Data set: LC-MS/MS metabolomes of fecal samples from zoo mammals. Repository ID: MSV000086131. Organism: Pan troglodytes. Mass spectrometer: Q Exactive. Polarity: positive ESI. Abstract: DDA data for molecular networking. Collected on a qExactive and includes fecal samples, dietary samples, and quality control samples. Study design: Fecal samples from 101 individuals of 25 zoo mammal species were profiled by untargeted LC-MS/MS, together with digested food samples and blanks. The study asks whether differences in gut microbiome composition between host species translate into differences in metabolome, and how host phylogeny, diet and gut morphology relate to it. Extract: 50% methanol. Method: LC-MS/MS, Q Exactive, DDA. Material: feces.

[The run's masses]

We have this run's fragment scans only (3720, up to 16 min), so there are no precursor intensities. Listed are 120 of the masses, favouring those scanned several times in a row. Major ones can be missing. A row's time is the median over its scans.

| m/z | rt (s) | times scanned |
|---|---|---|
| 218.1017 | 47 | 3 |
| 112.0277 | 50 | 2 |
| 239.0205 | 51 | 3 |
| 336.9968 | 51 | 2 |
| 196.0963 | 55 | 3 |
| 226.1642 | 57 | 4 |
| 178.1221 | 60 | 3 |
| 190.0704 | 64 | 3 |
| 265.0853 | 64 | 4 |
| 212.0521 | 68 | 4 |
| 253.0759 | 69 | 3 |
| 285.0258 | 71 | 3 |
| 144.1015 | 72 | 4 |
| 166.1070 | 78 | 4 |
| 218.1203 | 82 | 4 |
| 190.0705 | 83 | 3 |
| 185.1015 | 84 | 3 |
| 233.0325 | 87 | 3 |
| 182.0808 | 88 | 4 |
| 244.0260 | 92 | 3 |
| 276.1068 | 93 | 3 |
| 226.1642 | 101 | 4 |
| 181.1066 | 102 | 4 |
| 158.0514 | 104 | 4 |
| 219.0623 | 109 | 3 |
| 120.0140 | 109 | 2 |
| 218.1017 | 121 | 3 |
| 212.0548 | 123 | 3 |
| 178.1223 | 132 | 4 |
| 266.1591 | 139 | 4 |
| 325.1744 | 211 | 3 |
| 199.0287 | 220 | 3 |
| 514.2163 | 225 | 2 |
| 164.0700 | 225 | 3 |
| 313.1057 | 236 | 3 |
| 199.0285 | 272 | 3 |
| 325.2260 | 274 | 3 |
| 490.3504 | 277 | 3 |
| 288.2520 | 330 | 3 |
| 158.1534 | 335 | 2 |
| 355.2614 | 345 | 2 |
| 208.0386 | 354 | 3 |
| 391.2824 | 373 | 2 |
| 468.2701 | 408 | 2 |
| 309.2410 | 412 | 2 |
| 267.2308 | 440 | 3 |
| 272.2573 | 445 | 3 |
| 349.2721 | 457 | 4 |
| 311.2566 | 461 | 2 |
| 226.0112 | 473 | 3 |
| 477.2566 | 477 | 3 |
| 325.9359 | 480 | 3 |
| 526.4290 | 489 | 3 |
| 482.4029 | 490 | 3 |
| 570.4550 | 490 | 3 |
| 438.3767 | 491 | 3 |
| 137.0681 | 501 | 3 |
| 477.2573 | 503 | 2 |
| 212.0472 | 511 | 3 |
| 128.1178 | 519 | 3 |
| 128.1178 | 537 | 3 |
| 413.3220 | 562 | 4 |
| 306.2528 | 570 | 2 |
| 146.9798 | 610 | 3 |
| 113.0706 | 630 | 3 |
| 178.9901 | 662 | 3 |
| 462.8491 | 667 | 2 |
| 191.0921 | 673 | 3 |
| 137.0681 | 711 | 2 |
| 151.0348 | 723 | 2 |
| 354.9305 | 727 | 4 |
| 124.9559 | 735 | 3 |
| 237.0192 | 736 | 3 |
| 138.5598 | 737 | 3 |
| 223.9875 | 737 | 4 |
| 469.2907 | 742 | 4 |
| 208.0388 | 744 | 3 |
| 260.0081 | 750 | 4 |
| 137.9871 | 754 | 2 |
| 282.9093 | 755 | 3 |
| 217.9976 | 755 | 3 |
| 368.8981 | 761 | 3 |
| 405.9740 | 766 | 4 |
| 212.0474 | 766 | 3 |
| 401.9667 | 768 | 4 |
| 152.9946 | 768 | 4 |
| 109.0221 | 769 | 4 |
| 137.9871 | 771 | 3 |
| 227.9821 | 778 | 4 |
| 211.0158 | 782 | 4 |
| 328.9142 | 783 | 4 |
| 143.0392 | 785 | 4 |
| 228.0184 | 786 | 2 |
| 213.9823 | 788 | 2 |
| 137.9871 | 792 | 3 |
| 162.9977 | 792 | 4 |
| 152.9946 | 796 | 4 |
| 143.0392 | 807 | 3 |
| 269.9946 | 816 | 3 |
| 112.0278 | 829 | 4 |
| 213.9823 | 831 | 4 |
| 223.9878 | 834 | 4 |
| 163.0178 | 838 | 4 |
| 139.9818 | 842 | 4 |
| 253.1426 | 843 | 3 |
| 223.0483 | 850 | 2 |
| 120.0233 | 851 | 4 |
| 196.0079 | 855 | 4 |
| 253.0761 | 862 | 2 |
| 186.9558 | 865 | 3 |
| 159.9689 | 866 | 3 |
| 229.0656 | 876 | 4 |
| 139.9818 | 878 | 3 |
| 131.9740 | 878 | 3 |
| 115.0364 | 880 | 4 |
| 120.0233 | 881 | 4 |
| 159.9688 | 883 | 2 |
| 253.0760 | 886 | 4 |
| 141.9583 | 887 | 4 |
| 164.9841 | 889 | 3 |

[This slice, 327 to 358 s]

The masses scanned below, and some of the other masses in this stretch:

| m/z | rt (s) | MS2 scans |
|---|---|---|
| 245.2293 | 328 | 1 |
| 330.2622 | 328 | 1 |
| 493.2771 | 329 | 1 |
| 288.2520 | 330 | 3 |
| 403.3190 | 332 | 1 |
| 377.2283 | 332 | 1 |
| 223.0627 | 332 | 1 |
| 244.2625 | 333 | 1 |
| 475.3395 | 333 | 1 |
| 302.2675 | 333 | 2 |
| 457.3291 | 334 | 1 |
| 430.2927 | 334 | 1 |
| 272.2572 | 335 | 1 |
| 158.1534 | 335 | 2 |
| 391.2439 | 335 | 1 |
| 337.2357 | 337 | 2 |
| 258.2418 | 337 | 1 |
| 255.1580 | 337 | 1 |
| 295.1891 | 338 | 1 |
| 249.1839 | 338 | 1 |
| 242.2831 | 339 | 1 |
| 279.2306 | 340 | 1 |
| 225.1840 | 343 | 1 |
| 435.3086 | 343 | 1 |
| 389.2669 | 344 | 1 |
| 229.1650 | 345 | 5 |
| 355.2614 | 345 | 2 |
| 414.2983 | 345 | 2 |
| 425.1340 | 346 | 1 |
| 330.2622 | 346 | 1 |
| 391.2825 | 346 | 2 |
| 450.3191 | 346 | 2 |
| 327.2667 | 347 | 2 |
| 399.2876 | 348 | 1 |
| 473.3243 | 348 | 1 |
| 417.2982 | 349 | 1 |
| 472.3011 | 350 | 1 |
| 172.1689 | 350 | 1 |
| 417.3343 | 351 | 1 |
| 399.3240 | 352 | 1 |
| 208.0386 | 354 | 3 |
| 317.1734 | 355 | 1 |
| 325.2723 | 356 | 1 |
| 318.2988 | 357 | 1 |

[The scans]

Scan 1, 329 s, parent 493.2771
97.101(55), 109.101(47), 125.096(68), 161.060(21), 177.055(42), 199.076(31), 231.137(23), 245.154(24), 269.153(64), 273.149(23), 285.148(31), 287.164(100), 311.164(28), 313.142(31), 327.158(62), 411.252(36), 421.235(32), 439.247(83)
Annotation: Composition C27H41O8+; not identified further. Confidence 0.98.
Assigned peaks:
97.101 C7H13+
109.101 C8H13+
125.096 C8H13O+
161.060 C10H9O2+
177.055 C10H9O3+
199.076 C13H11O2+
231.137 C15H19O2+
245.154 C16H21O2+
269.153 C18H21O2+
273.149 C17H21O3+
285.148 C18H21O3+
287.164 C18H23O3+
411.252 C26H35O4+
421.235 C27H33O4+
439.247 C27H35O5+

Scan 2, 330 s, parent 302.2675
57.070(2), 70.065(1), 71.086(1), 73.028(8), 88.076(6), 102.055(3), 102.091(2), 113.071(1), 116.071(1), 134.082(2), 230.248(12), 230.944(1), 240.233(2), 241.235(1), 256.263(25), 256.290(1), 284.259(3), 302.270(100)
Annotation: C17H36NO3+; most likely C17H35NO3 as [M+H]+. No structure assigned. Confidence 0.73.
Assigned peaks:
57.070 C4H9+
73.028 C3H5O2+
88.076 C4H10NO+
102.055 C4H8NO2+
102.091 C5H12NO+
134.082 C5H12NO3+
230.248 C14H32NO+
240.233 C15H30NO+
256.263 C16H34NO+
284.259 C17H34NO2+
302.270 C17H36NO3+ precursor

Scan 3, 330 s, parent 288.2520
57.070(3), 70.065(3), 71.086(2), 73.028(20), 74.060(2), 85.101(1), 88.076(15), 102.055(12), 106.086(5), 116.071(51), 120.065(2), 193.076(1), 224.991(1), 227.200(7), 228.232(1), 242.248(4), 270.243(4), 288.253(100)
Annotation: C16H34NO3+; most likely C16H33NO3 as [M+H]+. No structure assigned. Confidence 0.86.
Assigned peaks:
57.070 C4H9+
70.065 C4H8N+
73.028 C3H5O2+
88.076 C4H10NO+
102.055 C4H8NO2+
106.086 C4H12NO2+
116.071 C5H10NO2+
120.065 C4H10NO3+
227.200 C14H27O2+
242.248 C15H32NO+
270.243 C16H32NO2+
288.253 C16H34NO3+ precursor

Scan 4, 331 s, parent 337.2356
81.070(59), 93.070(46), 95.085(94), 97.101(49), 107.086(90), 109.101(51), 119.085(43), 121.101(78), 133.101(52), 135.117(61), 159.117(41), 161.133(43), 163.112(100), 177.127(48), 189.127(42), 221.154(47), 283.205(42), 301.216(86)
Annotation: Composition C20H33O4+; not identified further. Confidence 1.00.
Assigned peaks:
81.070 C6H9+
93.070 C7H9+
95.085 C7H11+
97.101 C7H13+
107.086 C8H11+
109.101 C8H13+
119.085 C9H11+
121.101 C9H13+
133.101 C10H13+
135.117 C10H15+
159.117 C12H15+
161.133 C12H17+
163.112 C11H15O+
177.127 C12H17O+
189.127 C13H17O+
221.154 C14H21O2+
283.205 C20H27O+
301.216 C20H29O2+

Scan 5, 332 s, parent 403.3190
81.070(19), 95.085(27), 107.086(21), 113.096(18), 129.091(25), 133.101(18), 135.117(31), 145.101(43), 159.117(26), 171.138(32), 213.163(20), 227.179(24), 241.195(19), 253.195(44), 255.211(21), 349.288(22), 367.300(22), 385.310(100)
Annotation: Composition C26H43O3+; not identified further. Confidence 1.00.
Assigned peaks:
81.070 C6H9+
95.085 C7H11+
107.086 C8H11+
113.096 C7H13O+
129.091 C7H13O2+
133.101 C10H13+
135.117 C10H15+
145.101 C11H13+
159.117 C12H15+
171.138 C10H19O2+
213.163 C16H21+
227.179 C17H23+
241.195 C18H25+
255.211 C19H27+
349.288 C26H37+
367.300 C26H39O+
385.310 C26H41O2+

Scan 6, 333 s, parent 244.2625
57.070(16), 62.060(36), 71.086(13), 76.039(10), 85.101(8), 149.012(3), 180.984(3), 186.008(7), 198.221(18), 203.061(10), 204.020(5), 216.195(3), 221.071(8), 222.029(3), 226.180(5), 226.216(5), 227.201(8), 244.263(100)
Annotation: C15H34NO+; most likely C15H33NO as [M+H]+. No structure assigned. Confidence 0.99.
Chance of each structure for C15H33NO [M+H]+:
2-(tridecan-2-ylamino)ethanol, CCCCCCCCCCCC(C)NCCO (0.49)
2-tridecoxyethanamine, CCCCCCCCCCCCCOCCN (0.04)
1-(tridecan-2-ylamino)ethanol, CCCCCCCCCCCC(C)NC(C)O (0.03)
not listed (0.44)
Assigned peaks:
57.070 C4H9+
62.060 C2H8NO+
71.086 C5H11+
85.101 C6H13+
198.221 C13H28N+
244.263 C15H34NO+ precursor

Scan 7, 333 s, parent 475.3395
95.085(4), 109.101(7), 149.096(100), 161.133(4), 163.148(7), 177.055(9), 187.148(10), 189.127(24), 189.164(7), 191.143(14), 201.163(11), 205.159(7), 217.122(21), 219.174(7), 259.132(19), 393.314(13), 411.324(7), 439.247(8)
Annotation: Ion formula probably C29H47O5+. Confidence 0.55.
Assigned peaks:
109.101 C8H13+
149.096 C10H13O+
163.148 C12H19+
177.055 C10H9O3+
187.148 C14H19+
189.127 C13H17O+
189.164 C14H21+
191.143 C13H19O+
201.163 C15H21+
205.159 C14H21O+
217.122 C14H17O2+
219.174 C15H23O+
259.132 C16H19O3+
393.314 C28H41O+
411.324 C28H43O2+

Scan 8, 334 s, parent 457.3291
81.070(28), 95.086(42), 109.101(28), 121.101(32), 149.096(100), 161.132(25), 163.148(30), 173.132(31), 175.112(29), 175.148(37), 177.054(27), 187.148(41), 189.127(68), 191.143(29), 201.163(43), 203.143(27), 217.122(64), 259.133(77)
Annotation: Composition C29H45O4+; not identified further. Confidence 0.96.
Assigned peaks:
81.070 C6H9+
95.086 C7H11+
109.101 C8H13+
121.101 C9H13+
149.096 C10H13O+
161.132 C12H17+
163.148 C12H19+
173.132 C13H17+
175.112 C12H15O+
175.148 C13H19+
177.054 C10H9O3+
187.148 C14H19+
189.127 C13H17O+
191.143 C13H19O+
201.163 C15H21+
203.143 C14H19O+
217.122 C14H17O2+
259.133 C16H19O3+

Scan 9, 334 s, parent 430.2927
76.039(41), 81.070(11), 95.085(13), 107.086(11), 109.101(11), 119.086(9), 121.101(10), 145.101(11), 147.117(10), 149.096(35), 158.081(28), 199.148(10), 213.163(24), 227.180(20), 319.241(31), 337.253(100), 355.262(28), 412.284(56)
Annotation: Composition C26H40NO4+; not identified further. Confidence 1.00.
Assigned peaks:
76.039 C2H6NO2+
81.070 C6H9+
95.085 C7H11+
107.086 C8H11+
109.101 C8H13+
119.086 C9H11+
121.101 C9H13+
145.101 C11H13+
147.117 C11H15+
149.096 C10H13O+
158.081 C7H12NO3+
199.148 C15H19+
213.163 C16H21+
227.180 C17H23+
319.241 C24H31+
337.253 C24H33O+
355.262 C24H35O2+
412.284 C26H38NO3+

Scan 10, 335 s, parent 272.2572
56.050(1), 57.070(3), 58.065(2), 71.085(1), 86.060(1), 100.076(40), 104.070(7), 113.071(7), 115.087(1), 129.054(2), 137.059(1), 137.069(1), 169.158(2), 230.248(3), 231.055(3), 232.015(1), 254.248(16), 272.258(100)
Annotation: Composition C16H34NO2+; not identified further. Confidence 1.00.
Assigned peaks:
57.070 C4H9+
58.065 C3H8N+
100.076 C5H10NO+
104.070 C4H10NO2+
169.158 C11H21O+
230.248 C14H32NO+
254.248 C16H32NO+
272.258 C16H34NO2+ precursor

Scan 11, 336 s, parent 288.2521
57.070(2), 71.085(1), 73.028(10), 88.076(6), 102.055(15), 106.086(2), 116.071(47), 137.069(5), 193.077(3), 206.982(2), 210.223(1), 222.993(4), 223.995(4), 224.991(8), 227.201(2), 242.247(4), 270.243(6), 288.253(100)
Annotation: C16H34NO3+; most likely C16H33NO3 as [M+H]+. No structure assigned. Confidence 0.92. Likely class: Carboxylic acids and derivatives.
Chance of each structure for C16H33NO3 [M+H]+:
2-(dodecylamino)-3-hydroxybutanoic acid, CCCCCCCCCCCCNC(C(=O)O)C(C)O (0.11)
Lauryl diethanolamide, CCCCCCCCCCCC(=O)N(CCO)CCO (0.08)
not listed (0.81)
Assigned peaks:
73.028 C3H5O2+
88.076 C4H10NO+
102.055 C4H8NO2+
116.071 C5H10NO2+
227.201 C14H27O2+
242.247 C15H32NO+
270.243 C16H32NO2+
288.253 C16H34NO3+ precursor

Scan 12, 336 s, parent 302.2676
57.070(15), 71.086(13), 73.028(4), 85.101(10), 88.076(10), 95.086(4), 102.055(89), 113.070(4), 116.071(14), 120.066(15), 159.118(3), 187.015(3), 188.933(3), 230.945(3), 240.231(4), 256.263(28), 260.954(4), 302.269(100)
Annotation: C17H36NO3+; most likely C17H35NO3 as [M+H]+. No structure assigned. Confidence 0.96.
Assigned peaks:
57.070 C4H9+
71.086 C5H11+
73.028 C3H5O2+
85.101 C6H13+
88.076 C4H10NO+
95.086 C7H11+
102.055 C4H8NO2+
116.071 C5H10NO2+
120.066 C4H10NO3+
240.231 C15H30NO+
256.263 C16H34NO+
302.269 C17H36NO3+ precursor

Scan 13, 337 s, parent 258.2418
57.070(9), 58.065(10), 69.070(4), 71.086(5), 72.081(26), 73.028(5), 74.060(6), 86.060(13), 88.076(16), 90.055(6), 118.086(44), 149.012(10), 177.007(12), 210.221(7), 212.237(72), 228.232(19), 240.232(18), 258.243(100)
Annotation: Composition C15H32NO2+; not identified further. Confidence 0.98.
Assigned peaks:
57.070 C4H9+
58.065 C3H8N+
69.070 C5H9+
71.086 C5H11+
72.081 C4H10N+
73.028 C3H5O2+
74.060 C3H8NO+
86.060 C4H8NO+
88.076 C4H10NO+
90.055 C3H8NO2+
118.086 C5H12NO2+
210.221 C14H28N+
212.237 C14H30N+
228.232 C14H30NO+
240.232 C15H30NO+
258.243 C15H32NO2+ precursor

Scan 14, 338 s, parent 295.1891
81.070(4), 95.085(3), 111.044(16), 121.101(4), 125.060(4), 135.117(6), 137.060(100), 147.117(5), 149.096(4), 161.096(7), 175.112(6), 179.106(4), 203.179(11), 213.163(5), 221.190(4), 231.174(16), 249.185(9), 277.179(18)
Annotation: Composition C17H27O4+; not identified further. Confidence 0.99.
Assigned peaks:
81.070 C6H9+
111.044 C6H7O2+
135.117 C10H15+
137.060 C8H9O2+
147.117 C11H15+
161.096 C11H13O+
175.112 C12H15O+
203.179 C15H23+
213.163 C16H21+
231.174 C16H23O+
249.185 C16H25O2+
277.179 C17H25O3+

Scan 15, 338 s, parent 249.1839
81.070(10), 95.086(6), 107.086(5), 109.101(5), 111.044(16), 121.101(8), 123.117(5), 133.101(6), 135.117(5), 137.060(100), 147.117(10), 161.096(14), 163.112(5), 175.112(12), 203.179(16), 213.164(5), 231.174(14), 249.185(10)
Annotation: Composition C16H25O2+; not identified further. Confidence 0.99.
Assigned peaks:
81.070 C6H9+
95.086 C7H11+
107.086 C8H11+
109.101 C8H13+
111.044 C6H7O2+
121.101 C9H13+
123.117 C9H15+
133.101 C10H13+
135.117 C10H15+
137.060 C8H9O2+
147.117 C11H15+
161.096 C11H13O+
163.112 C11H15O+
175.112 C12H15O+
203.179 C15H23+
213.164 C16H21+
231.174 C16H23O+
249.185 C16H25O2+ precursor

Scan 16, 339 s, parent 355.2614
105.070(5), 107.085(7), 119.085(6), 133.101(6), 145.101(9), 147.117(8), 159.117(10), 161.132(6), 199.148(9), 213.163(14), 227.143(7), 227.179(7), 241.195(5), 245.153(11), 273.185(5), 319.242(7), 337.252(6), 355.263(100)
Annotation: Composition C24H35O2+; not identified further. Confidence 1.00.
Assigned peaks:
105.070 C8H9+
107.085 C8H11+
119.085 C9H11+
133.101 C10H13+
145.101 C11H13+
147.117 C11H15+
159.117 C12H15+
161.132 C12H17+
199.148 C15H19+
213.163 C16H21+
227.143 C16H19O+
227.179 C17H23+
241.195 C18H25+
245.153 C16H21O2+
273.185 C18H25O2+
319.242 C24H31+
337.252 C24H33O+
355.263 C24H35O2+ precursor

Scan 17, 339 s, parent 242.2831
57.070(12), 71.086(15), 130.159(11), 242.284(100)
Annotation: Composition C16H36N+; not identified further. Confidence 1.00. Likely class: Organonitrogen compounds.
Assigned peaks:
57.070 C4H9+
71.086 C5H11+
130.159 C8H20N+
242.284 C16H36N+ precursor

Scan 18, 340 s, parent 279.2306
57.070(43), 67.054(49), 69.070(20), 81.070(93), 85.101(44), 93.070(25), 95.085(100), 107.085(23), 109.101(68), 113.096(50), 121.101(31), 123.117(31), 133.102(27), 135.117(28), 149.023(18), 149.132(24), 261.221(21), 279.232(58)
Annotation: Composition C18H31O2+; not identified further. Confidence 1.00.
Assigned peaks:
57.070 C4H9+
67.054 C5H7+
69.070 C5H9+
81.070 C6H9+
85.101 C6H13+
93.070 C7H9+
95.085 C7H11+
107.085 C8H11+
109.101 C8H13+
113.096 C7H13O+
121.101 C9H13+
123.117 C9H15+
133.102 C10H13+
135.117 C10H15+
149.132 C11H17+
261.221 C18H29O+
279.232 C18H31O2+ precursor

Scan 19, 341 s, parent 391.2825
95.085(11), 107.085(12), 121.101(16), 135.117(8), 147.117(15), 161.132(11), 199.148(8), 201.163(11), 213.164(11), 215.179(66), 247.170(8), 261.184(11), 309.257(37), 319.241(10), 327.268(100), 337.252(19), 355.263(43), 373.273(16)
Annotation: Putatively 12-Ketolithocholic acid (C24H38O4, [M+H]+): CC(CCC(=O)O)C1CCC2C3CCC4CC(O)CCC4(C)C3CC(=O)C12C.
Assigned peaks:
95.085 C7H11+
107.085 C8H11+
121.101 C9H13+
135.117 C10H15+
147.117 C11H15+
161.132 C12H17+
199.148 C15H19+
201.163 C15H21+
213.164 C16H21+
215.179 C16H23+
247.170 C16H23O2+
261.184 C17H25O2+
309.257 C23H33+
319.241 C24H31+
327.268 C23H35O+
337.252 C24H33O+
355.263 C24H35O2+
373.273 C24H37O3+

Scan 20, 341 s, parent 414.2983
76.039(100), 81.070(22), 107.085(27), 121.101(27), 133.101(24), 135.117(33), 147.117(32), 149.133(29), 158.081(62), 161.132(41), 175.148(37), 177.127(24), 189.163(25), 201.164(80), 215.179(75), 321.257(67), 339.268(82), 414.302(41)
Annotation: Composition C26H40NO3+; not identified further. Confidence 1.00.
Assigned peaks:
76.039 C2H6NO2+
81.070 C6H9+
107.085 C8H11+
121.101 C9H13+
133.101 C10H13+
135.117 C10H15+
147.117 C11H15+
149.133 C11H17+
158.081 C7H12NO3+
161.132 C12H17+
175.148 C13H19+
177.127 C12H17O+
189.163 C14H21+
201.164 C15H21+
215.179 C16H23+
321.257 C24H33+
339.268 C24H35O+
414.302 C26H40NO3+ precursor

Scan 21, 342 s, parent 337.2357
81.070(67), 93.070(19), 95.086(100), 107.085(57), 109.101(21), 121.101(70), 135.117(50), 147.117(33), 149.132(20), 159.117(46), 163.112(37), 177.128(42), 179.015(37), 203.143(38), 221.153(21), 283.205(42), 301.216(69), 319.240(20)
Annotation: Composition C20H33O4+; not identified further. Confidence 1.00.
Assigned peaks:
81.070 C6H9+
93.070 C7H9+
95.086 C7H11+
107.085 C8H11+
109.101 C8H13+
121.101 C9H13+
135.117 C10H15+
147.117 C11H15+
149.132 C11H17+
159.117 C12H15+
163.112 C11H15O+
177.128 C12H17O+
203.143 C14H19O+
221.153 C14H21O2+
283.205 C20H27O+
301.216 C20H29O2+

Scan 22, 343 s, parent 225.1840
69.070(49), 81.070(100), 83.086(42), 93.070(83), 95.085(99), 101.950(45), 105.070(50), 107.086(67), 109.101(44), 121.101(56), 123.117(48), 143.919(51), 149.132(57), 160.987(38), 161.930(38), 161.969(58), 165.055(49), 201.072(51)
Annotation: Composition C14H25O2+; not identified further. Confidence 0.99.
Assigned peaks:
69.070 C5H9+
81.070 C6H9+
83.086 C6H11+
93.070 C7H9+
95.085 C7H11+
105.070 C8H9+
107.086 C8H11+
109.101 C8H13+
121.101 C9H13+
123.117 C9H15+
149.132 C11H17+

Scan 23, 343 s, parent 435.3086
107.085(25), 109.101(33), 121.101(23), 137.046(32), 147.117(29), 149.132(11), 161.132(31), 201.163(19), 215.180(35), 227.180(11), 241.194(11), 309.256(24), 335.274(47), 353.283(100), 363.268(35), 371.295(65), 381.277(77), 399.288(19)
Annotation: Composition C26H43O5+; not identified further. Confidence 0.98.
Assigned peaks:
107.085 C8H11+
109.101 C8H13+
121.101 C9H13+
147.117 C11H15+
149.132 C11H17+
161.132 C12H17+
201.163 C15H21+
215.180 C16H23+
227.180 C17H23+
241.194 C18H25+
335.274 C25H35+
353.283 C25H37O+
363.268 C26H35O+
371.295 C25H39O2+
381.277 C26H37O2+
399.288 C26H39O3+

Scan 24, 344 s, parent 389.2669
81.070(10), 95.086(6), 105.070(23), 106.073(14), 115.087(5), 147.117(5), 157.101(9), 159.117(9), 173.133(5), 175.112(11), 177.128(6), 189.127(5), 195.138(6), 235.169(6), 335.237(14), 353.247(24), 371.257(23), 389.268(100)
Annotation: C24H37O4+; most likely C24H36O4 as [M+H]+. No structure assigned. Confidence 0.79. Likely class: Steroids and steroid derivatives.
Chance of each structure for C24H36O4 [M+H]+:
3beta-Hydroxy-7-oxochol-5-en-24-oic Acid, CC(CCC(=O)O)C1CCC2C3C(=O)C=C4CC(O)CCC4(C)C3CCC12C (0.08)
6beta-Hydroxy-3-oxochol-4-en-24-oic Acid, CC(CCC(=O)O)C1CCC2C3CC(O)C4=CC(=O)CCC4(C)C3CCC12C (0.06)
not listed (0.86)
Assigned peaks:
81.070 C6H9+
95.086 C7H11+
105.070 C8H9+
147.117 C11H15+
157.101 C12H13+
159.117 C12H15+
173.133 C13H17+
175.112 C12H15O+
177.128 C12H17O+
189.127 C13H17O+
195.138 C12H19O2+
235.169 C15H23O2+
335.237 C24H31O+
353.247 C24H33O2+
371.257 C24H35O3+
389.268 C24H37O4+ precursor

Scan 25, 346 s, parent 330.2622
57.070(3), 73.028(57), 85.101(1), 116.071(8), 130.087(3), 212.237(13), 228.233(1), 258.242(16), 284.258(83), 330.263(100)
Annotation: Composition C18H36NO4+; not identified further. Confidence 0.96. Likely class: Carboxylic acids and derivatives.
Assigned peaks:
57.070 C4H9+
73.028 C3H5O2+
116.071 C5H10NO2+
212.237 C14H30N+
258.242 C15H32NO2+
284.258 C17H34NO2+
330.263 C18H36NO4+ precursor

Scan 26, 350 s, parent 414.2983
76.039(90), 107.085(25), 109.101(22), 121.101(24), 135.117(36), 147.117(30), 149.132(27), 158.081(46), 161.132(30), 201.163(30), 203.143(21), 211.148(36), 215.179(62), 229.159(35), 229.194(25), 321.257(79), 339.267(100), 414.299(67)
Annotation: Composition C26H40NO3+; not identified further. Confidence 1.00. Likely class: Steroids and steroid derivatives. May be an in-source fragment.
Assigned peaks:
76.039 C2H6NO2+
107.085 C8H11+
109.101 C8H13+
121.101 C9H13+
135.117 C10H15+
147.117 C11H15+
149.132 C11H17+
158.081 C7H12NO3+
161.132 C12H17+
201.163 C15H21+
203.143 C14H19O+
211.148 C16H19+
215.179 C16H23+
229.159 C16H21O+
229.194 C17H25+
321.257 C24H33+
339.267 C24H35O+
414.299 C26H40NO3+ precursor

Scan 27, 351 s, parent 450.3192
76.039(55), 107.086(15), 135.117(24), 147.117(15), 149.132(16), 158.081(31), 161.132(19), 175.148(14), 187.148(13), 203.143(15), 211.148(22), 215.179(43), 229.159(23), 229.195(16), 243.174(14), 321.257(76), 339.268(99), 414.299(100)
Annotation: Putatively Glycoursodeoxycholic acid (C26H43NO5, [M+H]+): CC(CCC(=O)NCC(=O)O)C1CCC2C3C(O)CC4CC(O)CCC4(C)C3CCC12C The isomer glycodeoxycholic acid (CC(CCC(=O)NCC(=O)O)C1CCC2C3CCC4CC(O)CCC4(C)C3CC(O)C12C) fits about as well.
Assigned peaks:
76.039 C2H6NO2+
107.086 C8H11+
135.117 C10H15+
147.117 C11H15+
149.132 C11H17+
158.081 C7H12NO3+
161.132 C12H17+
175.148 C13H19+
187.148 C14H19+
211.148 C16H19+
215.179 C16H23+
229.159 C16H21O+
229.195 C17H25+
321.257 C24H33+
339.268 C24H35O+
414.299 C26H40NO3+

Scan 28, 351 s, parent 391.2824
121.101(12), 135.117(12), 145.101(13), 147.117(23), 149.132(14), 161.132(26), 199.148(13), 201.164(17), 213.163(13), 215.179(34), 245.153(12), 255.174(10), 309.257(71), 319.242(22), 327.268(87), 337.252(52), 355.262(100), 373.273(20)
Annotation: Neutral formula C24H38O4 ([M+H]+); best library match 12-Ketolithocholic acid, SMILES CC(CCC(=O)O)C1CCC2C3CCC4CC(O)CCC4(C)C3CC(=O)C12C.
Assigned peaks:
121.101 C9H13+
135.117 C10H15+
145.101 C11H13+
147.117 C11H15+
149.132 C11H17+
161.132 C12H17+
199.148 C15H19+
201.164 C15H21+
213.163 C16H21+
215.179 C16H23+
245.153 C16H21O2+
309.257 C23H33+
319.242 C24H31+
327.268 C23H35O+
337.252 C24H33O+
355.262 C24H35O2+
373.273 C24H37O3+

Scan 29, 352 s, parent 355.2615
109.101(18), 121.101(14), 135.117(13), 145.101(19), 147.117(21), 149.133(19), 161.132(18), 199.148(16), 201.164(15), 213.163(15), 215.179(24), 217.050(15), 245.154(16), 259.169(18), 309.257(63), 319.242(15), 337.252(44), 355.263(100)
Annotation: Comes out with scan 19, and the two masses fit one molecule, C24H38O4, as [M+H]+ there and [M+H-2H2O]+ here. The ion is then C24H35O2+.
Assigned peaks:
109.101 C8H13+
121.101 C9H13+
135.117 C10H15+
145.101 C11H13+
147.117 C11H15+
149.133 C11H17+
161.132 C12H17+
199.148 C15H19+
201.164 C15H21+
213.163 C16H21+
215.179 C16H23+
245.154 C16H21O2+
259.169 C17H23O2+
309.257 C23H33+
319.242 C24H31+
337.252 C24H33O+
355.263 C24H35O2+ precursor

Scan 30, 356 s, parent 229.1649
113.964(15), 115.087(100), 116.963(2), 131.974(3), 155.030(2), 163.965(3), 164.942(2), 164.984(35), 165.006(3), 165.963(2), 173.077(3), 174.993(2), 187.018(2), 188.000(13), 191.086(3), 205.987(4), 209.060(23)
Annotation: Composition C10H21N4O2+; not identified further. Confidence 0.99.
Assigned peaks:
115.087 C5H11N2O+

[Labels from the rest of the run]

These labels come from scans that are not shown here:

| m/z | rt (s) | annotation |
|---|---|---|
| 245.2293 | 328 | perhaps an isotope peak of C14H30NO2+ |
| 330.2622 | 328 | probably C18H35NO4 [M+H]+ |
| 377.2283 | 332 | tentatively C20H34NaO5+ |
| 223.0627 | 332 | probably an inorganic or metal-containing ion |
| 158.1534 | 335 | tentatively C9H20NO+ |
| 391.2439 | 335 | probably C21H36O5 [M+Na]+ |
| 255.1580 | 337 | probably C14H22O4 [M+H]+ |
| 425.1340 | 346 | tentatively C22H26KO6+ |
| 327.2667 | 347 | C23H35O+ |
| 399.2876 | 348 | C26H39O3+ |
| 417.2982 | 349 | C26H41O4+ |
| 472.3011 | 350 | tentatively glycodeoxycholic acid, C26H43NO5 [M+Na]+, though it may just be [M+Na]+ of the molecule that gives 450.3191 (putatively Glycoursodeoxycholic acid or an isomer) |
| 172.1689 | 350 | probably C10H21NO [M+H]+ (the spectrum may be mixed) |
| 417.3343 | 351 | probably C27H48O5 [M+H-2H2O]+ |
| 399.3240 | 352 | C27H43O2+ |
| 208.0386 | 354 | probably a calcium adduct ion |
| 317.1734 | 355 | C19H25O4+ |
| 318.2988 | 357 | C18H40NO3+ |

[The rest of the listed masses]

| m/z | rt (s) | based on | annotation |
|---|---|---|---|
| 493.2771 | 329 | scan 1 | C27H41O8+ |
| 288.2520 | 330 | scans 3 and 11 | probably C16H33NO3 [M+H]+ |
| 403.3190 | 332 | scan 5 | C26H43O3+ |
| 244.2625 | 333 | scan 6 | probably C15H33NO [M+H]+ |
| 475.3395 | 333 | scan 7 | tentatively C29H47O5+ |
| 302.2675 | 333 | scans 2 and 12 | probably C17H35NO3 [M+H]+ |
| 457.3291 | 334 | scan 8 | C29H45O4+ |
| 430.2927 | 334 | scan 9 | C26H40NO4+ |
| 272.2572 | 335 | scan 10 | C16H34NO2+ |
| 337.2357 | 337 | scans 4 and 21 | C20H33O4+ |
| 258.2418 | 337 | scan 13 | C15H32NO2+ |
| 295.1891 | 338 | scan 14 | C17H27O4+ |
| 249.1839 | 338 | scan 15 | C16H25O2+ |
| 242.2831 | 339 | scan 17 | C16H36N+ |
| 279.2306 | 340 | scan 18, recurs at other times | C18H31O2+ (perhaps background, or a peak's tail) |
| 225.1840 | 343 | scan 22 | C14H25O2+ |
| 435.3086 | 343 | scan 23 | C26H43O5+ |
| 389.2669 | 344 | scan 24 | probably C24H36O4 [M+H]+ |
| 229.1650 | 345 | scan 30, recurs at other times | C10H21N4O2+ (perhaps background, or a peak's tail) |
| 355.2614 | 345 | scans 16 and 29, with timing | probably [M+H-2H2O]+ of the molecule that gives 391.2825 (putatively 12-Ketolithocholic acid) |
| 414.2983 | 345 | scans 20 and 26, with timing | probably [M+H-2H2O]+ of the molecule that gives 450.3191 (putatively Glycoursodeoxycholic acid or an isomer) |
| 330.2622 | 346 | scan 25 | C18H36NO4+ |
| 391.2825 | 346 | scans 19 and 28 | putatively 12-Ketolithocholic acid, C24H38O4 [M+H]+ |
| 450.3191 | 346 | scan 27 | putatively Glycoursodeoxycholic acid or an isomer, C26H43NO5 [M+H]+ |
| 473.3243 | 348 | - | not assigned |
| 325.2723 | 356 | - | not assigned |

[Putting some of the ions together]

- At 346 s, 2 masses probably come from one molecule, putatively 12-Ketolithocholic acid (C24H38O4): 391.2825 [M+H]+ and 355.2614 [M+H-2H2O]+.
- At 346 s, 2 masses probably come from one molecule, putatively Glycoursodeoxycholic acid or an isomer (C26H43NO5): 450.3191 [M+H]+ and 414.2983 [M+H-2H2O]+.